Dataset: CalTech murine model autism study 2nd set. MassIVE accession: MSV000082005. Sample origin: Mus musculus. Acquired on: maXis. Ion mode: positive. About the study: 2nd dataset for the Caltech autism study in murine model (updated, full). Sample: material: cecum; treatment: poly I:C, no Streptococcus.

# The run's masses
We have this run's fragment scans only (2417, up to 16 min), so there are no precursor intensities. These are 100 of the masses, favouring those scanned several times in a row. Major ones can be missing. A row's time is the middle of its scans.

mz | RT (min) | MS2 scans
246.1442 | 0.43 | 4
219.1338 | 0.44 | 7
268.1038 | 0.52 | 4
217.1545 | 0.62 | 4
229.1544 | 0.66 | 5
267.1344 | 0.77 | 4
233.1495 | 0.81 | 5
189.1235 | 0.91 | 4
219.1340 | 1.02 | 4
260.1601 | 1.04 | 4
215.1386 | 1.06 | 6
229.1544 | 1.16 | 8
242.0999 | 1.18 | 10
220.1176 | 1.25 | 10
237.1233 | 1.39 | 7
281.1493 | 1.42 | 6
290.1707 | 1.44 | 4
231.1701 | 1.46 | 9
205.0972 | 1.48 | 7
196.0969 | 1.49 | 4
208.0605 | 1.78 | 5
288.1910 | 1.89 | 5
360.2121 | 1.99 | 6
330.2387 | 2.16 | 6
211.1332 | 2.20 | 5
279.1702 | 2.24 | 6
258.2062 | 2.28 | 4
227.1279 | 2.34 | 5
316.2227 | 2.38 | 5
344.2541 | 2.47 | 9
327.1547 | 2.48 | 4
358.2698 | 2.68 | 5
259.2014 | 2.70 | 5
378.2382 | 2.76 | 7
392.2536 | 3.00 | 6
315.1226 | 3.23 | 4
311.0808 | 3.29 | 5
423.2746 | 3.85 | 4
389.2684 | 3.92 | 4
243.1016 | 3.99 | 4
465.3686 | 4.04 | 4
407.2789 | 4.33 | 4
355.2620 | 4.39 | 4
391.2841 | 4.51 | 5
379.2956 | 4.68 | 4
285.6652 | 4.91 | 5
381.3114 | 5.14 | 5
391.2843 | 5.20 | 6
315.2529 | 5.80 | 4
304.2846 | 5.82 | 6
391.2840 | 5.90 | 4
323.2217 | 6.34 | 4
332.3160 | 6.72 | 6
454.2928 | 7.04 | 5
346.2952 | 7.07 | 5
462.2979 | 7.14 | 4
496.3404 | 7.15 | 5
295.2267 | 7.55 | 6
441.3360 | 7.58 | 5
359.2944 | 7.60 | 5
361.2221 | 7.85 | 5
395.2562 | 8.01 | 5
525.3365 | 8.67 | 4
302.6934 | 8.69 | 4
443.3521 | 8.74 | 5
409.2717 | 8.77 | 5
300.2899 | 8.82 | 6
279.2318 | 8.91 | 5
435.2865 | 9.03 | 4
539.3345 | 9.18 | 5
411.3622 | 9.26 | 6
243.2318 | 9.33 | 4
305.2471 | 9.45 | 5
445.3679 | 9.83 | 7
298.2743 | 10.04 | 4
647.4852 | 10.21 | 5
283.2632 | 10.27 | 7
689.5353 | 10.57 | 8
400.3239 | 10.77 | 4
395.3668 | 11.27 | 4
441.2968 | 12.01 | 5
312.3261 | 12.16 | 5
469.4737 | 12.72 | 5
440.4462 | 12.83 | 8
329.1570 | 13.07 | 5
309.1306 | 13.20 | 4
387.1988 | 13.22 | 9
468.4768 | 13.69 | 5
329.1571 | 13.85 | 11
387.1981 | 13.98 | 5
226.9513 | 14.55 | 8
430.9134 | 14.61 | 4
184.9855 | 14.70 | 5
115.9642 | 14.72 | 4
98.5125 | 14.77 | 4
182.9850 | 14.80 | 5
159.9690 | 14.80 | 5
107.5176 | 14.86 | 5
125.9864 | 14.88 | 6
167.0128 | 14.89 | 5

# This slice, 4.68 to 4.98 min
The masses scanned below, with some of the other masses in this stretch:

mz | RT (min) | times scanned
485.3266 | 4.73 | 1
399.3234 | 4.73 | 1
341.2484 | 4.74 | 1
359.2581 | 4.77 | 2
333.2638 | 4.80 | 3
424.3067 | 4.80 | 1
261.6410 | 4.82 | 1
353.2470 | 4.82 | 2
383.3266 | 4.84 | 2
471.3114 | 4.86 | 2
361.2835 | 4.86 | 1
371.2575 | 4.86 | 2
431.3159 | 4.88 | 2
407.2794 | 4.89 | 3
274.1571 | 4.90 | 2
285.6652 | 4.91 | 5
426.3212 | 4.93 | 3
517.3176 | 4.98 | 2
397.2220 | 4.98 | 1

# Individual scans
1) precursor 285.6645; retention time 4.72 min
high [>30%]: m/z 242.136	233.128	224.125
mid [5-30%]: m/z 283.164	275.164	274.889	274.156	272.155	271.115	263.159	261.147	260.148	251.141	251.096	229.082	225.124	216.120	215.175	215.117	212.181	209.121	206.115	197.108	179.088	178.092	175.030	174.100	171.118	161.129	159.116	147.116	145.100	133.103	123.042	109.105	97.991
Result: No annotation.

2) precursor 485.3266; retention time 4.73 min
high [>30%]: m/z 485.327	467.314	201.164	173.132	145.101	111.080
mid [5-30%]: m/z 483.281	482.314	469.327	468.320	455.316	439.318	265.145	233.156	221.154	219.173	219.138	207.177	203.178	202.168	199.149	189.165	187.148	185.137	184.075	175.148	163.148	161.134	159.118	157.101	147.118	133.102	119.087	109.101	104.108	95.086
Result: C30H45O5+; most likely C30H44O5 as [M+H]+. No structure assigned.
Fragment ions:
  95.086: C7H11+
  109.101: C8H13+
  111.080: C7H11O+
  145.101: C11H13+
  147.118: C11H15+
  157.101: C12H13+
  163.148: C12H19+
  173.132: C13H17+
  175.148: C13H19+
  187.148: C14H19+
  199.149: C15H19+
  201.164: C15H21+
  219.138: C14H19O2+
  221.154: C14H21O2+
  455.316: C29H43O4+ loss of CH2O
  467.314: C30H43O4+ loss of H2O
  485.327: precursor

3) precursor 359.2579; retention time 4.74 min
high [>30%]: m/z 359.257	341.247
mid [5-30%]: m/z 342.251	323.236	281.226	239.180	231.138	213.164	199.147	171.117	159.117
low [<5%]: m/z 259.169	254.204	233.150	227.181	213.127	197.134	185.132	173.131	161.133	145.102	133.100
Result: The ion is C23H35O3+. Likely class: Steroids and steroid derivatives.
Fragment ions:
  159.117: C12H15+
  161.133: C12H17+
  171.117: C13H15+
  185.132: C14H17+
  213.127: C15H17O+
  213.164: C16H21+
  231.138: C15H19O2+
  239.180: C18H23+
  281.226: C21H29+ loss of C2H6O3
  323.236: C23H31O+ loss of 2 H2O
  341.247: C23H33O2+ loss of H2O
  359.257: precursor

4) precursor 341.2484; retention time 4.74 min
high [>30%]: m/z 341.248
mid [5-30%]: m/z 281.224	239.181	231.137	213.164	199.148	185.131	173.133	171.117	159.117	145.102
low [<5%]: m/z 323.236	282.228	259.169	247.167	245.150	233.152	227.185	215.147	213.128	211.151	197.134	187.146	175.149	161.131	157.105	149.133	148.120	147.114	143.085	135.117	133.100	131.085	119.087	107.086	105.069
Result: Best ion formula, uncertain: C23H33O2+.

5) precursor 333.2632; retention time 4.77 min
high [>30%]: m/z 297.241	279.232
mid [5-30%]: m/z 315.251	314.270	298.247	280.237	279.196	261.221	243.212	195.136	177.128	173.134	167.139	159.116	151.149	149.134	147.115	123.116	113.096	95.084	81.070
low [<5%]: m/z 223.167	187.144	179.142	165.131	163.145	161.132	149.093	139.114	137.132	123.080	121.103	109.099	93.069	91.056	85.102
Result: The ion is C18H37O5+. This scan alone may not settle the call.

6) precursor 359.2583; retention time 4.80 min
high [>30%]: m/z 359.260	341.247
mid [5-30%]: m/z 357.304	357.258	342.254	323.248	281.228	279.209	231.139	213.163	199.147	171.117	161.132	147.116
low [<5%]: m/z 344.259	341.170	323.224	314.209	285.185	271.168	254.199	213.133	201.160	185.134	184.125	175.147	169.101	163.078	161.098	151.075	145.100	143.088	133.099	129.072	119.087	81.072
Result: The ion is C23H35O3+.
Fragment ions:
  147.116: C11H15+
  151.075: C9H11O2+
  161.132: C12H17+
  169.101: C13H13+
  171.117: C13H15+
  199.147: C15H19+
  231.139: C15H19O2+
  285.185: C19H25O2+ loss of C4H10O
  341.247: C23H33O2+ loss of H2O
  359.260: precursor

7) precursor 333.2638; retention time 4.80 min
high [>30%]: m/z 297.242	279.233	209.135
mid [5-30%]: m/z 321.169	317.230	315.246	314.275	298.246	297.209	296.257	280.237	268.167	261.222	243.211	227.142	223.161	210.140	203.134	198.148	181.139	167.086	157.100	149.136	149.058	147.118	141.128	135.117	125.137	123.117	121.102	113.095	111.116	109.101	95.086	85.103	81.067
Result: C18H37O5+; most likely C18H36O5 as [M+H]+. No structure assigned. Likely class: Fatty Acyls.
Possible structures for C18H36O5 [M+H]+ (probability):
  Isophloionolic acid, O=C(O)CCCCCCCC(O)C(O)CCCCCCCCO 0.10
  9,10,13-trihydroxystearic acid, CCCCCC(O)CCC(O)C(O)CCCCCCCC(=O)O 0.05
  9,10,12-trihydroxyoctadecanoic acid, CCCCCCC(O)CC(O)C(O)CCCCCCCC(=O)O 0.03
  not listed 0.82
Fragment ions:
  95.086: C7H11+
  109.101: C8H13+
  111.116: C8H15+
  113.095: C7H13O+
  121.102: C9H13+
  123.117: C9H15+
  135.117: C10H15+
  141.128: C9H17O+
  243.211: C18H27+
  279.233: C18H31O2+ loss of 3 H2O
  297.242: C18H33O3+ loss of 2 H2O

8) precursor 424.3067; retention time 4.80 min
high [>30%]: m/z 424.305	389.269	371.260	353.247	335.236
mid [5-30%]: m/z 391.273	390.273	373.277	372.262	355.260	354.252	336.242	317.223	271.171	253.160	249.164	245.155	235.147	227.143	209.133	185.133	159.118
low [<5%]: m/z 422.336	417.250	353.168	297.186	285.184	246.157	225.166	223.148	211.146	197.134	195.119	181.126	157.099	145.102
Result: Likely 7-Ketodeoxycholic acid, CC(CCC(=O)O)C1CCC2C3C(=O)CC4CC(O)CCC4(C)C3CC(O)C12C or a close isomer (C24H38O5, [M+NH4]+). Likely class: Steroids and steroid derivatives.
Possible structures for C24H38O5 [M+NH4]+ (probability):
  7-Ketodeoxycholic acid, CC(CCC(=O)O)C1CCC2C3C(=O)CC4CC(O)CCC4(C)C3CC(O)C12C 0.43
  not listed 0.57
Fragment ions:
  145.102: C11H13+
  185.133: C14H17+
  209.133: C16H17+
  227.143: C16H19O+
  335.236: C24H31O+
  353.247: C24H33O2+
  389.269: C24H37O4+ loss of H2O + NH3
  424.305: precursor

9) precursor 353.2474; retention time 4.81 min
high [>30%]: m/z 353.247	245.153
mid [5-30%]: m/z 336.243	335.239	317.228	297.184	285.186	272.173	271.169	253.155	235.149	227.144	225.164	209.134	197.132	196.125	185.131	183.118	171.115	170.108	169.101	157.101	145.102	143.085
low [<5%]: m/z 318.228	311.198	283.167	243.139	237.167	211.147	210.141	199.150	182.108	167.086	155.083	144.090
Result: The ion is C24H33O2+. Likely class: Steroids and steroid derivatives.
Fragment ions:
  143.085: C11H11+
  145.102: C11H13+
  157.101: C12H13+
  167.086: C13H11+
  169.101: C13H13+
  183.118: C14H15+
  196.125: C15H16+•
  197.132: C15H17+
  210.141: C16H18+•
  225.164: C17H21+
  227.144: C16H19O+
  243.139: C16H19O2+
  245.153: C16H21O2+
  271.169: C18H23O2+ loss of C6H10
  297.184: C20H25O2+ loss of C4H8
  353.247: precursor

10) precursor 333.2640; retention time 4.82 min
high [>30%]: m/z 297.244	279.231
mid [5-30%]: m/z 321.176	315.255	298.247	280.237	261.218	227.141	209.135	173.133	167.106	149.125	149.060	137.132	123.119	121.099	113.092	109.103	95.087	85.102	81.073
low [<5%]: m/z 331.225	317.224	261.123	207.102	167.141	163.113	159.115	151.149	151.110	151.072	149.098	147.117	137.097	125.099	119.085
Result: The ion is C18H37O5+. This scan alone may not settle the call.

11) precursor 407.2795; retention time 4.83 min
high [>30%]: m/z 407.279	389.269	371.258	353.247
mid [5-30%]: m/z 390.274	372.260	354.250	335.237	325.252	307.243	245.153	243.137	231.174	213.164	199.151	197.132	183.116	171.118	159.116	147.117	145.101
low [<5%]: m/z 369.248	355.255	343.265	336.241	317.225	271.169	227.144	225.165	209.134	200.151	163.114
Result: Elutes with scan 8, and the two masses fit one molecule, C24H38O5, as [M+NH4]+ there and [M+H]+ here. Going by this scan only: Level 3: C24H38O5 | [M+H]+ | 3-alpha-7-beta-12-keto or isomer | C1(O)CC2CC(O)CCC2(C)C2CC(=O)C3(C)C(C(C)CCC(=O)O)CCC3C12 Alternative with the same formula: 7-Ketodeoxycholic acid (CC(CCC(=O)O)C1CCC2C3C(=O)CC4CC(O)CCC4(C)C3CC(O)C12C). Belongs to Lipids and lipid-like molecules / Steroids and steroid derivatives.
Fragment ions:
  145.101: C11H13+
  147.117: C11H15+
  159.116: C12H15+
  171.118: C13H15+
  183.116: C14H15+
  197.132: C15H17+
  213.164: C16H21+
  231.174: C16H23O+
  245.153: C16H21O2+
  307.243: C23H31+
  317.225: C24H29+
  325.252: C23H33O+
  335.237: C24H31O+
  353.247: C24H33O2+ loss of 3 H2O
  371.258: C24H35O3+ loss of 2 H2O
  389.269: C24H37O4+ loss of H2O
  407.279: precursor

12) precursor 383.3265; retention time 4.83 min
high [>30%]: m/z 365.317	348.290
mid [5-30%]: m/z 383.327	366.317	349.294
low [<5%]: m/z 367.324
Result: C22H43N2O3+; most likely C22H42N2O3 as [M+H]+. No structure assigned.
Fragment ions:
  348.290: C22H38NO2+ loss of H2O + NH3
  365.317: C22H41N2O2+ loss of H2O
  383.327: precursor

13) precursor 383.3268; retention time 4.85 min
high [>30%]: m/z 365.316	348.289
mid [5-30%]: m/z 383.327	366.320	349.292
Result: C22H43N2O3+; most likely C22H42N2O3 as [M+H]+. No structure assigned.
Fragment ions:
  348.289: C22H38NO2+ loss of H2O + NH3
  365.316: C22H41N2O2+ loss of H2O
  383.327: precursor

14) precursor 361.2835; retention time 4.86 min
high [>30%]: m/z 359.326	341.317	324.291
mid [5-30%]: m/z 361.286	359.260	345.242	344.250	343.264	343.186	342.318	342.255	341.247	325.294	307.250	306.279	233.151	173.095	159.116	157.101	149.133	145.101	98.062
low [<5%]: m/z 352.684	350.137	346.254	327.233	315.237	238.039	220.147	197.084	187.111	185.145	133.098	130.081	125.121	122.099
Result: Low-mass fragments fit 157.101 C12H13+, 149.133 C11H17+.

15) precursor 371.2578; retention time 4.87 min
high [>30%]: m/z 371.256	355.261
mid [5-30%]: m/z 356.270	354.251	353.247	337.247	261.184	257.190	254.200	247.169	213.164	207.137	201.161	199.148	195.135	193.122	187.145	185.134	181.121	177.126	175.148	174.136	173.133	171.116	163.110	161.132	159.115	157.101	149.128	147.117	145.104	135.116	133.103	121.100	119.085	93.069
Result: The ion is C24H35O3+.

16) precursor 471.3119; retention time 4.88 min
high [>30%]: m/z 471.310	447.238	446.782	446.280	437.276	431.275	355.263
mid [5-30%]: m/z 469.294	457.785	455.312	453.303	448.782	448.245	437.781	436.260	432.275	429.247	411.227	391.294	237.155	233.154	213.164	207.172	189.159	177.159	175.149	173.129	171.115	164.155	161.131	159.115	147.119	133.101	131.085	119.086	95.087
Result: Best ion formula, uncertain: C29H43O5+. This scan alone may not settle the call. Much of the strong signal is not assigned to this ion.

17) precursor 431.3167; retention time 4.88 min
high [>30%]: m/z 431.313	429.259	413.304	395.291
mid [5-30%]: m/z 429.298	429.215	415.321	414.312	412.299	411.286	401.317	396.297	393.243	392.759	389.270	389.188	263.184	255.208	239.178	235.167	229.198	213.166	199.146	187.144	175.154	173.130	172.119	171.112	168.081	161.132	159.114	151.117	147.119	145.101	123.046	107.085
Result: Low-mass fragments fit 145.101 C11H13+, 107.085 C8H11+.

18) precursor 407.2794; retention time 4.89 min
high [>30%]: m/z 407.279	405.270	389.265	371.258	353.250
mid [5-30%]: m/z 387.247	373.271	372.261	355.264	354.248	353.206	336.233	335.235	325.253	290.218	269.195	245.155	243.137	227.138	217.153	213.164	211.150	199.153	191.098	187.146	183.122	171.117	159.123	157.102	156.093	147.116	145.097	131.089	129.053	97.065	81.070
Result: Comes out with scan 8, and the two masses fit one molecule, C24H38O5, as [M+NH4]+ there and [M+H]+ here. That would make the ion C24H39O5+.

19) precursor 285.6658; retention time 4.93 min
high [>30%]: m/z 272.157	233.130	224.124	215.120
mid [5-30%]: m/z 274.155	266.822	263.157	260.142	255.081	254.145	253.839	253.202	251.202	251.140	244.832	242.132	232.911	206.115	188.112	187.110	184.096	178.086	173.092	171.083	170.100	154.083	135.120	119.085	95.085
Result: Unknown.

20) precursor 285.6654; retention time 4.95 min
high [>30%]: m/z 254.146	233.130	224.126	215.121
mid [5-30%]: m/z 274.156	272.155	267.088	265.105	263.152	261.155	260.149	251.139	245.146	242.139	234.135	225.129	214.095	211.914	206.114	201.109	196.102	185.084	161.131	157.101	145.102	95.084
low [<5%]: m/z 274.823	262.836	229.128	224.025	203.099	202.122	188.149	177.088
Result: No confident match or formula.

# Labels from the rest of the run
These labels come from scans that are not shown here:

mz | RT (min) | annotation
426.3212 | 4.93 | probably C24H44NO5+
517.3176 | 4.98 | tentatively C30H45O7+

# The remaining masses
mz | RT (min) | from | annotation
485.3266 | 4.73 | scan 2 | probably C30H44O5 [M+H]+
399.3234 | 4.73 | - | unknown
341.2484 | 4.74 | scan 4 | tentatively C23H33O2+
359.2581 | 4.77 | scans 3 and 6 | C23H35O3+
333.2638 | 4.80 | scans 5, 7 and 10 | probably C18H36O5 [M+H]+
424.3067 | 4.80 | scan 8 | likely 7-Ketodeoxycholic acid or an isomer, C24H38O5 [M+NH4]+
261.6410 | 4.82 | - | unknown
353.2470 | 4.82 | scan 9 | C24H33O2+
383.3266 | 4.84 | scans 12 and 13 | probably C22H42N2O3 [M+H]+
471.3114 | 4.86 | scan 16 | tentatively C29H43O5+ (the spectrum may be mixed)
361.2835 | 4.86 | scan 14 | unknown
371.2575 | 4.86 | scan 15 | probably C24H35O3+
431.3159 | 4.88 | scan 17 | unknown
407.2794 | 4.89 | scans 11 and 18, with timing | tentatively 3-alpha-7-beta-12-keto or an isomer, C24H38O5 [M+H]+, though it may just be [M+H]+ of the molecule that gives 424.3067 (likely 7-Ketodeoxycholic acid or an isomer)
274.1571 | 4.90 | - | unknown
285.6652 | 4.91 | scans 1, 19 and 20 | unknown
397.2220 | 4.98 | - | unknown